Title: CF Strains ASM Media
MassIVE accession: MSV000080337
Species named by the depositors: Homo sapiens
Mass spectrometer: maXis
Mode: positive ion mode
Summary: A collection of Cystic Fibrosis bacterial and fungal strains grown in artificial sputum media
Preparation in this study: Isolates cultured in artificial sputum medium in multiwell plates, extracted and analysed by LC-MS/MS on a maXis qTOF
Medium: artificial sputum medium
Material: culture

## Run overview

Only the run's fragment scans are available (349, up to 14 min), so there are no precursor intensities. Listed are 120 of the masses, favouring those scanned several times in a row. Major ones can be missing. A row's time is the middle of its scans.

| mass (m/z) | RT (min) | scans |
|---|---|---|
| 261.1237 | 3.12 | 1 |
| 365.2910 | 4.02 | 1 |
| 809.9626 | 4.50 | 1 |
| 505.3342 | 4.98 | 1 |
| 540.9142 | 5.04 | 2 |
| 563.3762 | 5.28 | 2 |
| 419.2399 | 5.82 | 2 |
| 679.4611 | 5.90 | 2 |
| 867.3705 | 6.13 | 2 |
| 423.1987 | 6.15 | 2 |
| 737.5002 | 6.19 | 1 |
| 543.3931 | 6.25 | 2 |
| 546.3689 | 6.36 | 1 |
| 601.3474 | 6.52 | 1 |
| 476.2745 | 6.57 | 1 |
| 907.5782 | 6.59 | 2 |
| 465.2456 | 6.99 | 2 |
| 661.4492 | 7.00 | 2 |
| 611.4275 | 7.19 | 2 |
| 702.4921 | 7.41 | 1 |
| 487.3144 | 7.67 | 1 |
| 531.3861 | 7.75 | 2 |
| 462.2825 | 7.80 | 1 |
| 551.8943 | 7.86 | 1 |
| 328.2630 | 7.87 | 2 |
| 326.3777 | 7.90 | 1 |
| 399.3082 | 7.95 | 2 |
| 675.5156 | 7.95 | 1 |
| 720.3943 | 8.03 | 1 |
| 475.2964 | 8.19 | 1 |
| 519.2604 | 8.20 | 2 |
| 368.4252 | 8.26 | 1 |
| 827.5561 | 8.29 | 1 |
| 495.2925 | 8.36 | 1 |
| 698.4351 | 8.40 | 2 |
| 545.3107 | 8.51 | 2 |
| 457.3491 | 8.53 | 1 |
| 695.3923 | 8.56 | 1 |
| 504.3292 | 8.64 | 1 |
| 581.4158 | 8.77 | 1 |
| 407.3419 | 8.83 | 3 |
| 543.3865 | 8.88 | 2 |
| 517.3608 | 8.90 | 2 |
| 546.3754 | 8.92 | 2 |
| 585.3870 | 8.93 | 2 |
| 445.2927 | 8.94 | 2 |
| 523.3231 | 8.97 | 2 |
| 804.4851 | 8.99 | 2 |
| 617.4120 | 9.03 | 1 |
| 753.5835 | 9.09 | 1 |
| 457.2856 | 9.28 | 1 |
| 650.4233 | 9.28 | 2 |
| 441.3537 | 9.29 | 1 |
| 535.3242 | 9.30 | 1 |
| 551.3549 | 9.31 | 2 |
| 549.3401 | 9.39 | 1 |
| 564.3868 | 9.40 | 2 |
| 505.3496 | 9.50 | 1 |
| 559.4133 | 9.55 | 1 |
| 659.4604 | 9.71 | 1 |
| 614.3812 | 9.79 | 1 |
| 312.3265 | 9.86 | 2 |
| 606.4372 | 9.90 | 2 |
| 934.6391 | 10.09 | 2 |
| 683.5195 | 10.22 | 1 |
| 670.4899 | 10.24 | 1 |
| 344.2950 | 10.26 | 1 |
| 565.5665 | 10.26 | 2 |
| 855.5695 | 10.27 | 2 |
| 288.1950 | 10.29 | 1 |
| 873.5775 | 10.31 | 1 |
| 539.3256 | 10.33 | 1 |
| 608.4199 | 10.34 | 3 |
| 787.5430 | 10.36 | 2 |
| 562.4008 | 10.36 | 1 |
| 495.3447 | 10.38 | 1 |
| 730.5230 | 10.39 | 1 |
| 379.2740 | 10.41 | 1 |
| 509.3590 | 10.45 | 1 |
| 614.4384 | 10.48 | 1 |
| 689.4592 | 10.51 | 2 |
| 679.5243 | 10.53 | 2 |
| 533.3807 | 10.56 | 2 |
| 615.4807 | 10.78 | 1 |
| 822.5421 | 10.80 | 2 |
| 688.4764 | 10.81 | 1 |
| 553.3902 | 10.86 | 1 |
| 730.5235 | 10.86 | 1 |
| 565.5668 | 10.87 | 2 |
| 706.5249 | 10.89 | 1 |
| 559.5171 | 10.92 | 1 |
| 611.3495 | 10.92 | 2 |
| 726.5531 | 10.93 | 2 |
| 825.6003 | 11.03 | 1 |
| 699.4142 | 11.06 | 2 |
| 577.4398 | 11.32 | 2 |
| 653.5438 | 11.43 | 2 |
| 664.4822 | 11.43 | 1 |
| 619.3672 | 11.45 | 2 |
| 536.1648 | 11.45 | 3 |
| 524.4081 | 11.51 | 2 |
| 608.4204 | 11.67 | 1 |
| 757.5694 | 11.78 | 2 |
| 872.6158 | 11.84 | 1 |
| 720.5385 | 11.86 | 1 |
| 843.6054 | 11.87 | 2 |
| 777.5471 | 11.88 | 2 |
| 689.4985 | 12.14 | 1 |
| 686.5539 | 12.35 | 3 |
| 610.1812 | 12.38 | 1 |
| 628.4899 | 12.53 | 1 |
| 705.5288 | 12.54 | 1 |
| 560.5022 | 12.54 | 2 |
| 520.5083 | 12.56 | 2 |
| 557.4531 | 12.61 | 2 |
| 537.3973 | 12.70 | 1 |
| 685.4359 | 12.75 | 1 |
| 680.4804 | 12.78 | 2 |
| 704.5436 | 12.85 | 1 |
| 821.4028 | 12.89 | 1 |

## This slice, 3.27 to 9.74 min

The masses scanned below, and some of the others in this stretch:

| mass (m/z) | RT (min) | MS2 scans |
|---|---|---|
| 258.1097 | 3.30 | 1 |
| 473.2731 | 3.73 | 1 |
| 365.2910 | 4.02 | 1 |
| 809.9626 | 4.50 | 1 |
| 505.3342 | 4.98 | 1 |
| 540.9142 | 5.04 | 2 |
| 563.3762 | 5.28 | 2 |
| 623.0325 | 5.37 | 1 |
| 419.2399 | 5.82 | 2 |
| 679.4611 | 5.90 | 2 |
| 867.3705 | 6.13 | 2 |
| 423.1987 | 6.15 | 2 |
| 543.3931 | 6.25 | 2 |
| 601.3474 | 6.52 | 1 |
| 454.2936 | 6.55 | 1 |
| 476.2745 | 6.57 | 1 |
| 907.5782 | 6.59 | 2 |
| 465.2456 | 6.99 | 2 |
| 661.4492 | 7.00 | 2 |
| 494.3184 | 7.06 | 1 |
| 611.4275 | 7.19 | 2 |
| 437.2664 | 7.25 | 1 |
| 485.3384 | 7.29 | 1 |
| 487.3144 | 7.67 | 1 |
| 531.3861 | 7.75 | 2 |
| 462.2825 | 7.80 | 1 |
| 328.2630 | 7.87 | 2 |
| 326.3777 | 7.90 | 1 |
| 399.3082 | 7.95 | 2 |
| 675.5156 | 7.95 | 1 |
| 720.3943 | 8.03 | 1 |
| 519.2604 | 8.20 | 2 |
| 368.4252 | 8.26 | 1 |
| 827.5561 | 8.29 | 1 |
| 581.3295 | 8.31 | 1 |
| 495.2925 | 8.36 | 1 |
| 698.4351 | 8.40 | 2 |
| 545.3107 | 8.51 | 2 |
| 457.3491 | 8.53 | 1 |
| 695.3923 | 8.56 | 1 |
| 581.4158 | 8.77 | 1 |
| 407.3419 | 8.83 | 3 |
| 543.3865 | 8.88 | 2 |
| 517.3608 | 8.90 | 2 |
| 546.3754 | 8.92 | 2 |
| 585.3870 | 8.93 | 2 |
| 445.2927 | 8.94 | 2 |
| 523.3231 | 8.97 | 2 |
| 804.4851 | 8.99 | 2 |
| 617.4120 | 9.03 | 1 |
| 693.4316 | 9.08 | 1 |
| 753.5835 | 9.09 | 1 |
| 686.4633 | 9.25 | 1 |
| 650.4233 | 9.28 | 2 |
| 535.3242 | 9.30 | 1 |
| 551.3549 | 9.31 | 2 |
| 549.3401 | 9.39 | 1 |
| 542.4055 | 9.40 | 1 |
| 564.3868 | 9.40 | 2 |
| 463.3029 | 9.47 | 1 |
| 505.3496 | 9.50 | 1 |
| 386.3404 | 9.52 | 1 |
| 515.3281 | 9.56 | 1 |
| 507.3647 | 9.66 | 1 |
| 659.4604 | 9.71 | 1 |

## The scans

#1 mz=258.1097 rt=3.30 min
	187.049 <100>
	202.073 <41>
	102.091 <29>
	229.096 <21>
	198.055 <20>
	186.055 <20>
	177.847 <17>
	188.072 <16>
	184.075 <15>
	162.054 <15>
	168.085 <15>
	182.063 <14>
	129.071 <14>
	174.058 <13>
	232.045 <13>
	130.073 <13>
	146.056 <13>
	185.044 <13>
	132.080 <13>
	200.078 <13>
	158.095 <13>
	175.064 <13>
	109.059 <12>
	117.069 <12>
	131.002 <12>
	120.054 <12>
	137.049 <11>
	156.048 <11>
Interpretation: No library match. Formula: undetermined. Low-mass fragments fit 129.071 C10H9+.

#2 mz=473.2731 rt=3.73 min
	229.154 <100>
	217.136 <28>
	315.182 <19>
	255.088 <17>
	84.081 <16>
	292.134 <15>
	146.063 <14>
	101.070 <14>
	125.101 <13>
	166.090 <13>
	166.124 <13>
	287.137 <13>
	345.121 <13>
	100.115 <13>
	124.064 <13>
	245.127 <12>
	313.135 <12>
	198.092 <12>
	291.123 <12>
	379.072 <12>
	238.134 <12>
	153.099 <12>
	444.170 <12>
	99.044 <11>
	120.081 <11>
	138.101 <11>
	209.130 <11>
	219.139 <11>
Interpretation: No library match. Formula: undetermined. Low-mass fragments fit 166.124 C10H16NO+, 120.081 C8H10N+, 101.070 C4H9N2O+, 84.081 C5H10N+.

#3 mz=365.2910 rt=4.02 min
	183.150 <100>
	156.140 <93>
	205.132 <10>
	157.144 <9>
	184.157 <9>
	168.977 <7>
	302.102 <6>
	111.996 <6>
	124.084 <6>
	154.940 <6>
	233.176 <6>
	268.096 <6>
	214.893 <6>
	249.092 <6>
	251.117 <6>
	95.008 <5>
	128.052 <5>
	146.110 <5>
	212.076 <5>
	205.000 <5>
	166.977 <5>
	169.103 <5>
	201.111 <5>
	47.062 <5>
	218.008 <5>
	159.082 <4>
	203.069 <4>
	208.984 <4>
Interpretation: Tentative composition C20H37N4O2+. Another ion of the same compound would help confirm this.
Assigned peaks: m/z 233.176 C13H21N4+; m/z 205.132 C12H17N2O+; m/z 183.150 C10H19N2O+; m/z 159.082 C11H11O+

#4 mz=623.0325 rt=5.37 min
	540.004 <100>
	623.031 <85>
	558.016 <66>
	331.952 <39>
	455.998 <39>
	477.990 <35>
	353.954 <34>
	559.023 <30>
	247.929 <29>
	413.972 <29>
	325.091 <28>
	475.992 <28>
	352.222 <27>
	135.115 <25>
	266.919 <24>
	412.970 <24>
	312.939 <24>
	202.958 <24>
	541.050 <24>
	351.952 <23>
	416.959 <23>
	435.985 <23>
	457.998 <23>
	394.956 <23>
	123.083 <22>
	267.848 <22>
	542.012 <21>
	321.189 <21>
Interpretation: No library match. Formula: undetermined.

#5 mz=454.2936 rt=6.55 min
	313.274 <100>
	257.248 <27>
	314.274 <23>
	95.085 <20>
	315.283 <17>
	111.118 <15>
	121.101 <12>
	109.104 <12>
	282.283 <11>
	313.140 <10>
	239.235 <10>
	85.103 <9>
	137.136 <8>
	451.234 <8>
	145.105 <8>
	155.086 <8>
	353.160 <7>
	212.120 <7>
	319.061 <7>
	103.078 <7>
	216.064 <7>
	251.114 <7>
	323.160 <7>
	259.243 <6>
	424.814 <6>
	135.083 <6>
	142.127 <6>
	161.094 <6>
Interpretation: Level 3: LPE 16:0 | C21H44NO7P | [M+H]+. Branching and the place of the chain on the backbone are not determined.
Assigned peaks: m/z 323.160 C14H28O6P+; m/z 313.274 C19H37O3+; m/z 313.140 C12H26O7P+; m/z 259.243 C19H31+; m/z 257.248 C16H33O2+; m/z 216.064 C5H15NO6P+; m/z 155.086 C12H11+; m/z 121.101 C9H13+; m/z 95.085 C7H11+

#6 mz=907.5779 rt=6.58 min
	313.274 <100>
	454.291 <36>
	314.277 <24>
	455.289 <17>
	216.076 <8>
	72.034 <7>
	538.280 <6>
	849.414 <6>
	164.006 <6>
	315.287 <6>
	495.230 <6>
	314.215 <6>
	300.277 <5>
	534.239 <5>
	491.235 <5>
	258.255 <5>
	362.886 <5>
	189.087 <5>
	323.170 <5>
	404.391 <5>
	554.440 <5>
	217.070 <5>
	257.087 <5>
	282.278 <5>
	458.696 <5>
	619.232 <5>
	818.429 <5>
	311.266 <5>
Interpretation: Comes out with scan 5, and the two masses fit one molecule, C21H44NO7P, as [M+H]+ there and [2M+H]+ here. So this ion is probably C42H89N2O14P2+.
Assigned peaks: m/z 554.440 C32H60NO6+; m/z 454.291 C21H45NO7P+; m/z 404.391 C27H50NO+; m/z 315.287 C19H39O3+; m/z 313.274 C19H37O3+; m/z 282.278 C18H36NO+; m/z 217.070 C9H13O6+; m/z 189.087 C7H13N2O4+

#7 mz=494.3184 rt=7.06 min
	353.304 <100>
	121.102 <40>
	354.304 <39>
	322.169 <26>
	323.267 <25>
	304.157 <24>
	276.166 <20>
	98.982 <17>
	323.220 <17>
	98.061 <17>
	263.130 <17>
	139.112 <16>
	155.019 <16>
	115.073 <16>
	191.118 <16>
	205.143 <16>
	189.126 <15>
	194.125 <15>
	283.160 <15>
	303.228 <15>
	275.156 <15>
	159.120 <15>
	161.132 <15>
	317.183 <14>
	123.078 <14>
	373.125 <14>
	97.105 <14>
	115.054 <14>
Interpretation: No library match. Formula: undetermined. Low-mass fragments fit 121.102 C9H13+, 115.054 C9H7+, 98.061 C5H8NO+.

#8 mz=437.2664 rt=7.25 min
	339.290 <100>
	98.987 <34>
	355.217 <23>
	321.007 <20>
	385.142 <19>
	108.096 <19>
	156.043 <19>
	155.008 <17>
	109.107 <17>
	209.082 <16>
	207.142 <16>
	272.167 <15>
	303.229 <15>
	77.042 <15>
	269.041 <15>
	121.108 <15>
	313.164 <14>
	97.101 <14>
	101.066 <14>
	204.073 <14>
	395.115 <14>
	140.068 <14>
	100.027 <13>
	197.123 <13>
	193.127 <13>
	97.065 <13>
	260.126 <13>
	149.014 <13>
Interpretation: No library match. Formula: undetermined. Precursor loses H3PO4 to 339.290. Low-mass fragments fit 97.101 C7H13+.

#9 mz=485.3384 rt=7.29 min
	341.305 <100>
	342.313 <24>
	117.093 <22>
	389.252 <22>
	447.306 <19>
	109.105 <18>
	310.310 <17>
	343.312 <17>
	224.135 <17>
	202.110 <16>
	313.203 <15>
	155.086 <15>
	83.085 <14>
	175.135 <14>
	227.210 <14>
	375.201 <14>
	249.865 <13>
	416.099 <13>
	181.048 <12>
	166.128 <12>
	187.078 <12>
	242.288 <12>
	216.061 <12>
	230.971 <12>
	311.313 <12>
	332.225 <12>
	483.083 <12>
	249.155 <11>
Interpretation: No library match. Formula: undetermined. Low-mass fragments fit 155.086 C12H11+, 83.085 C6H11+.

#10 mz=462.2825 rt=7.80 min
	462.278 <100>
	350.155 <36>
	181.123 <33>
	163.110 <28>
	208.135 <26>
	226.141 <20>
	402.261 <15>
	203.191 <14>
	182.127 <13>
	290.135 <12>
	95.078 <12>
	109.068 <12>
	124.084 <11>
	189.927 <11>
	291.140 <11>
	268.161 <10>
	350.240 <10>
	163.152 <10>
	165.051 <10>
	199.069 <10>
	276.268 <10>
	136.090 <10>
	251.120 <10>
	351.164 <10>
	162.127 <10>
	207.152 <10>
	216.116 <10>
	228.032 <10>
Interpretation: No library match. Formula: undetermined. Precursor loses C2H4O2 to 402.261.

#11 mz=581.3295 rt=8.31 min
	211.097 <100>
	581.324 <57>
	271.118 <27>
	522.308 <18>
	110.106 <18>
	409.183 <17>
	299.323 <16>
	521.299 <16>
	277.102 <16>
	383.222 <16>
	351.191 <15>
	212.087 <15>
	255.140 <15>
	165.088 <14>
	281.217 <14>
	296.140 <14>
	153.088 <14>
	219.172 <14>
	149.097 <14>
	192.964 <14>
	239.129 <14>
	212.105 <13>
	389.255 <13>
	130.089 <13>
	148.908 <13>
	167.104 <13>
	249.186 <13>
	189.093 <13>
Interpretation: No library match. Formula: undetermined. Low-mass fragments fit 149.097 C10H13O+.

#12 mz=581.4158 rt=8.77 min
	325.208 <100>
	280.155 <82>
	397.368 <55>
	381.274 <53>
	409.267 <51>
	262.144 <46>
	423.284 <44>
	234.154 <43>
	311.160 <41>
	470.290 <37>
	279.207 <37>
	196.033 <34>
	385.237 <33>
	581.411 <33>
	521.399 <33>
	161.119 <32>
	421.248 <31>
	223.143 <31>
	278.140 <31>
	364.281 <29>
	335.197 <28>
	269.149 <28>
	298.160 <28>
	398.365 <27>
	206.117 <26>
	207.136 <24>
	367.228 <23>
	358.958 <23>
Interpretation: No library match. Ranked ion formulas (unconfirmed): C32H57N2O7+, score 0.26.

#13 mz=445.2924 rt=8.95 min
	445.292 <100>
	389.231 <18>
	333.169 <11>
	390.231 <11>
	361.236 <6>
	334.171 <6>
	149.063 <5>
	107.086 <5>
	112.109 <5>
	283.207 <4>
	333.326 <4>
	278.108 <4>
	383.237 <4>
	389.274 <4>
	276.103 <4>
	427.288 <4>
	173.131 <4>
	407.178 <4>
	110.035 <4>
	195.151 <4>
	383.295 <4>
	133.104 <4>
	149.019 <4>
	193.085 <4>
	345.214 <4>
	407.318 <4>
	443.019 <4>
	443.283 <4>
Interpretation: Tentative composition C25H42NaO5+. Another ion of the same compound would help confirm this.

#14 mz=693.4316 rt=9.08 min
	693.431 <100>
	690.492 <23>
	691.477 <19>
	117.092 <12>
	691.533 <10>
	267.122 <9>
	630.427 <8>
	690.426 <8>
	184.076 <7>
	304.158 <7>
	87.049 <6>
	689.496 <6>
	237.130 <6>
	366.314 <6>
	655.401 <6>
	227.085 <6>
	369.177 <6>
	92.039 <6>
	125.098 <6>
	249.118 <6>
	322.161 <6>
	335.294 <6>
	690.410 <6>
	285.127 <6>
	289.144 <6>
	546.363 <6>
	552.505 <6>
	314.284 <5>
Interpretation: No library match. Formula: undetermined. Low-mass fragments fit 117.092 C6H13O2+.

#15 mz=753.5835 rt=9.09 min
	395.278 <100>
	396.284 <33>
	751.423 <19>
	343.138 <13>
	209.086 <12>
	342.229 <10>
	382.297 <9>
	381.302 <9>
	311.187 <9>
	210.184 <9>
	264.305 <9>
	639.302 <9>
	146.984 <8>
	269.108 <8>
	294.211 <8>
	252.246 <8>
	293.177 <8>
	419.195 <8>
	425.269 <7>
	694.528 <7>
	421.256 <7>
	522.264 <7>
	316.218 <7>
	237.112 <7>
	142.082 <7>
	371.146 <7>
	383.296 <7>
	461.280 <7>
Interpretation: Tentative composition C41H83N2NaO6P+. Another ion of the same compound would help confirm this.

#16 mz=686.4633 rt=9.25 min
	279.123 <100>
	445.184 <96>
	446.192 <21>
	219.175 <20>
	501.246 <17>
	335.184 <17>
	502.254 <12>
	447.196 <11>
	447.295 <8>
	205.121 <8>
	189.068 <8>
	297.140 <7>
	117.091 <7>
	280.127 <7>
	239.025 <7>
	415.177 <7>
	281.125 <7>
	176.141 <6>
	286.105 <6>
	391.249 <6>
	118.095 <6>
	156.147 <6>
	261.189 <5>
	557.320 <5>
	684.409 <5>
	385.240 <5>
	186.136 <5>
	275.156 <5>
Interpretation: Likely formula C40H60O8 ([M+NH4]+, ion C40H64NO8+).
Assigned peaks: m/z 501.246 C28H37O8+; m/z 447.295 C23H43O8+; m/z 445.184 C24H29O8+; m/z 415.177 C23H27O7+; m/z 391.249 C23H35O5+; m/z 385.240 C24H33O4+; m/z 335.184 C19H27O5+; m/z 279.123 C15H19O5+; m/z 219.175 C15H23O+; m/z 205.121 C13H17O2+; m/z 117.091 C6H13O2+
Structure candidates for C40H60O8 [M+NH4]+, most likely first: CC(COC=O)(COC(=O)CCc1cc(C(C)(C)C)c(O)c(C(C)(C)C)c1)COC(=O)CCc1cc(C(C)(C)C)c(O)c(C(C)(C)C)c1 8%; CC(C)(C)c1cc(CCC(=O)OCC2(COC(=O)CCc3cc(C(C)(C)C)c(O)c(C(C)(C)C)c3)COCOC2)cc(C(C)(C)C)c1O (in silico) 4%; something else 88%

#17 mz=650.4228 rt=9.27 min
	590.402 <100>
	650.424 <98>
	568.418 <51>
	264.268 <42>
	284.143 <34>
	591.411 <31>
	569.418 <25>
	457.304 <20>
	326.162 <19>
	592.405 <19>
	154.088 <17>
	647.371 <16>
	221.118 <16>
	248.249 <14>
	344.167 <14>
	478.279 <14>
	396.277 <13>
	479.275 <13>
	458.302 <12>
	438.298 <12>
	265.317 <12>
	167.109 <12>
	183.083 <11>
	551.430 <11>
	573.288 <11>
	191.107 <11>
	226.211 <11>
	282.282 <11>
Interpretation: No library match. Formula: undetermined. Precursor loses C2H4O2 to 590.402.

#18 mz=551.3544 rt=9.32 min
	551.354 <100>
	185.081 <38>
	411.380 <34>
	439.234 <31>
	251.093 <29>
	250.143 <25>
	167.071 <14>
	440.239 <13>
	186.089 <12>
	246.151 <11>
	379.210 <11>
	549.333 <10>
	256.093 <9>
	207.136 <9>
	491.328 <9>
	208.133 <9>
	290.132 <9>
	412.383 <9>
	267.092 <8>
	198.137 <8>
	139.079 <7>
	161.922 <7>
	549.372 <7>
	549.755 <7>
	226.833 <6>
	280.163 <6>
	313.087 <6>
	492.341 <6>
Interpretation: Tentative composition C29H52NaO8+. A better scan would help confirm this.
Assigned peaks: m/z 551.354 C29H52NaO8+ (precursor); m/z 411.380 C26H51O3+; m/z 379.210 C19H32NaO6+; m/z 251.093 C13H15O5+; m/z 185.081 C9H13O4+; m/z 167.071 C9H11O3+

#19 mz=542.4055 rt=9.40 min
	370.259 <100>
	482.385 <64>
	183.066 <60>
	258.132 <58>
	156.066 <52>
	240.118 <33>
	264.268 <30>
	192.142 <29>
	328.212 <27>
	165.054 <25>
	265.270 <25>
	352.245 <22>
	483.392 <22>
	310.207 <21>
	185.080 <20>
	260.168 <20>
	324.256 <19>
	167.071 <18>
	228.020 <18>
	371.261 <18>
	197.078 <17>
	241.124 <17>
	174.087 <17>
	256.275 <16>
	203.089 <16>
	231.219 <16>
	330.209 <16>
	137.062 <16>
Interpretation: Tentative composition C30H56NO7+.
Assigned peaks: m/z 482.385 C28H52NO5+ loss of C2H4O2; m/z 370.259 C20H36NO5+; m/z 328.212 C17H30NO5+; m/z 264.268 C18H34N+; m/z 258.132 C12H20NO5+; m/z 241.124 C16H17O2+; m/z 185.080 C9H13O4+; m/z 183.066 C9H11O4+; m/z 167.071 C9H11O3+; m/z 165.054 C9H9O3+; m/z 156.066 C7H10NO3+

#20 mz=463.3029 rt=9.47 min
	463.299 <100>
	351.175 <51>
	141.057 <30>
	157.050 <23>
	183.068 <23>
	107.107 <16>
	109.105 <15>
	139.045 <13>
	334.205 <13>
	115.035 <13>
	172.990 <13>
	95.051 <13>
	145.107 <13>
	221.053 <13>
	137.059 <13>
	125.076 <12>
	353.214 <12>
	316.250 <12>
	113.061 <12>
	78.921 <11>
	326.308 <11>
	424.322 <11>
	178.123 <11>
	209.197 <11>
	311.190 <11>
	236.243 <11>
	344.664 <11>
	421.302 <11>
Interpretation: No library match. Formula: undetermined. Low-mass fragments fit 145.107 C5H13N4O+, 113.061 C6H9O2+.

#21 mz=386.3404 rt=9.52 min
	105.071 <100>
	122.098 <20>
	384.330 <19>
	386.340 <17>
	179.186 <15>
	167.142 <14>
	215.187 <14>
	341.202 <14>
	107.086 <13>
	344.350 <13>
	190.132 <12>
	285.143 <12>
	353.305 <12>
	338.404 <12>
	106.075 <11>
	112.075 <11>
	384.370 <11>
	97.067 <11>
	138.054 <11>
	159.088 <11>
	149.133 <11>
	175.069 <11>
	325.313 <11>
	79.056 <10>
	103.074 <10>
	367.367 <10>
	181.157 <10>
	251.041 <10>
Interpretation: Tentative composition C26H44NO+. A better scan would help confirm this.

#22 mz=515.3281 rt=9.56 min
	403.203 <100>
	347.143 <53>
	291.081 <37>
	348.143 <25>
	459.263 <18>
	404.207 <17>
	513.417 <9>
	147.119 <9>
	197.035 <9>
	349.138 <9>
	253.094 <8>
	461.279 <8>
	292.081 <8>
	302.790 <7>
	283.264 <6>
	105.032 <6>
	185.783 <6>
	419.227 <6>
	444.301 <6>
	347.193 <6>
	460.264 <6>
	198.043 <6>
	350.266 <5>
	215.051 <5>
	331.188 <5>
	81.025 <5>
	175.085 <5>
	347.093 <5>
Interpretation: Tentative composition C31H48O4P+. A better scan would help confirm this.
Assigned peaks: m/z 461.279 C27H42O4P+ loss of C4H6; m/z 459.263 C27H40O4P+ loss of C4H8; m/z 403.203 C23H32O4P+; m/z 347.143 C19H24O4P+; m/z 197.035 C9H10O3P+

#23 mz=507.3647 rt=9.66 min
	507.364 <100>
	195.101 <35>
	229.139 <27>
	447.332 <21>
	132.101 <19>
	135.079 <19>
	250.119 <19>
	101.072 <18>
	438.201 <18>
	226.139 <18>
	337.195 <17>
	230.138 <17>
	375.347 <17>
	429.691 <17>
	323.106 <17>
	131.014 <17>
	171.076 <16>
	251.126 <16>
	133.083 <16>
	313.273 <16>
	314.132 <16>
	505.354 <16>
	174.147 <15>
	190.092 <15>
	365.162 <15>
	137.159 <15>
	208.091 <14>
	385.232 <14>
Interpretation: Tentative composition C28H52NaO6+. This spectrum alone may not be enough to confirm it. Some main peaks are unassigned, so the spectrum may be mixed.

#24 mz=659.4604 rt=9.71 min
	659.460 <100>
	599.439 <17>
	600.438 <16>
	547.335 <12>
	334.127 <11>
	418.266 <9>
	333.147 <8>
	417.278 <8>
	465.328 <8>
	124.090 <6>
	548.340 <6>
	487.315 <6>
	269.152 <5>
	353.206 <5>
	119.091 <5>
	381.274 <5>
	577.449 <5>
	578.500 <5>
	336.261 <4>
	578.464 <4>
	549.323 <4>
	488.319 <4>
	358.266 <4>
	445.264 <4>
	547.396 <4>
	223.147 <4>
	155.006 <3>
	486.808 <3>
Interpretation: Likely formula C36H64N2O7 ([M+Na]+, ion C36H64N2NaO7+). A better scan would help confirm this.
Assigned peaks: m/z 659.460 C36H64N2NaO7+ (precursor); m/z 599.439 C34H60N2NaO5+ loss of C2H4O2; m/z 577.449 C35H61O6+ loss of CH3N2NaO; m/z 547.335 C28H48N2NaO7+; m/z 487.315 C26H44N2NaO5+; m/z 465.328 C24H46N2NaO5+; m/z 445.264 C23H38N2NaO5+; m/z 417.278 C24H37N2O4+; m/z 155.006 C3H4N2NaO4+

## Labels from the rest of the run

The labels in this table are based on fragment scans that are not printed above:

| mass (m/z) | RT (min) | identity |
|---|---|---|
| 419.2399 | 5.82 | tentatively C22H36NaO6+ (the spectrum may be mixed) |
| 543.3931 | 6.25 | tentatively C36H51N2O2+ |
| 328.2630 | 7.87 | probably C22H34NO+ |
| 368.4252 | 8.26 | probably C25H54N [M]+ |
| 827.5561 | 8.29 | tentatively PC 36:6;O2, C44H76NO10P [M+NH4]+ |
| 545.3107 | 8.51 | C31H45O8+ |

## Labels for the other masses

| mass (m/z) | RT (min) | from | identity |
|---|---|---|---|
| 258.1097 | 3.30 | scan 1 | not assigned |
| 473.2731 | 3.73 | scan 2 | not assigned |
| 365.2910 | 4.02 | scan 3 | tentatively C20H37N4O2+ |
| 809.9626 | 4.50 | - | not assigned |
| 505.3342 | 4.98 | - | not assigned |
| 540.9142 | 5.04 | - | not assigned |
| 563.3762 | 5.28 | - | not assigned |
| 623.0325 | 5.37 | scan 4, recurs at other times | not assigned (perhaps background, or a peak's tail) |
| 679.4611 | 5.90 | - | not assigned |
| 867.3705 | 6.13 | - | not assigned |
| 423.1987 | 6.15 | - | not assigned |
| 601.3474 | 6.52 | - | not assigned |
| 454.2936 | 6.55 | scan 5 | LPE 16:0, C21H44NO7P [M+H]+ |
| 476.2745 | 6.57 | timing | probably [M+Na]+ of the molecule that gives 454.2936 (LPE 16:0) |
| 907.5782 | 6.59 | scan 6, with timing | probably [2M+H]+ of the molecule that gives 454.2936 (LPE 16:0) |
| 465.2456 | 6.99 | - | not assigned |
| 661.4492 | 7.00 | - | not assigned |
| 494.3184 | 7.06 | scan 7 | not assigned |
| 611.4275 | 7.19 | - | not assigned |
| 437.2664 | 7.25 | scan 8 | not assigned |
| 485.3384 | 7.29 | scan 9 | not assigned |
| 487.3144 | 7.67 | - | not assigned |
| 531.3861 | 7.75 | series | probably an ethoxylated polymer, in a series with steps of C2H4O |
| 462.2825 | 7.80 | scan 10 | not assigned |
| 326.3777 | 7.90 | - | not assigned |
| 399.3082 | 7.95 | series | probably an ethoxylated polymer, in a series with steps of C2H4O |
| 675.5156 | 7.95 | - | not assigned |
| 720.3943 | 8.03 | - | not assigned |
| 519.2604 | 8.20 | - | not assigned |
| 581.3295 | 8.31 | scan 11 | not assigned |
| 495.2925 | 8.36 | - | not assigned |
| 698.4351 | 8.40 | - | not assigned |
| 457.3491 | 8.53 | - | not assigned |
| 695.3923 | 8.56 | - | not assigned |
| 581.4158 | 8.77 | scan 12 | not assigned |
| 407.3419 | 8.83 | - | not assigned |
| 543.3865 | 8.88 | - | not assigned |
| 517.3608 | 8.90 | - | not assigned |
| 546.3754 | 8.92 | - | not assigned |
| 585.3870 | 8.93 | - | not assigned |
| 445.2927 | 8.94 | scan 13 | tentatively C25H42NaO5+ |
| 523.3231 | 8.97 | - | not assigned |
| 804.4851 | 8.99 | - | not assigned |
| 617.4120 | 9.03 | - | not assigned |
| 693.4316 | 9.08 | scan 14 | not assigned |
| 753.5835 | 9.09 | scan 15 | tentatively C41H83N2NaO6P+ |
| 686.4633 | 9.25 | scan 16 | probably C40H60O8 [M+NH4]+ |
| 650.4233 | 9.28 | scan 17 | not assigned |
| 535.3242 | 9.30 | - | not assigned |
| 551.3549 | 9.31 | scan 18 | tentatively C29H52NaO8+ |
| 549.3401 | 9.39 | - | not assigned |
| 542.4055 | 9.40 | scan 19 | tentatively C30H56NO7+ |
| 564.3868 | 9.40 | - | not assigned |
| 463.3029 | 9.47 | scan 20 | not assigned |
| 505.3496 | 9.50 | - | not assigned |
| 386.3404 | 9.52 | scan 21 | tentatively C26H44NO+ |
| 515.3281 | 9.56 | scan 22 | tentatively C31H48O4P+ |
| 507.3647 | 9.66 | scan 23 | tentatively C28H52NaO6+ (the spectrum may be mixed) |
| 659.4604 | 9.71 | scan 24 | probably C36H64N2O7 [M+Na]+ |

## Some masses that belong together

- At 6.55 min, 3 masses probably come from one molecule, LPE 16:0 (C21H44NO7P): 454.2936 [M+H]+, 476.2745 [M+Na]+ and 907.5782 [2M+H]+.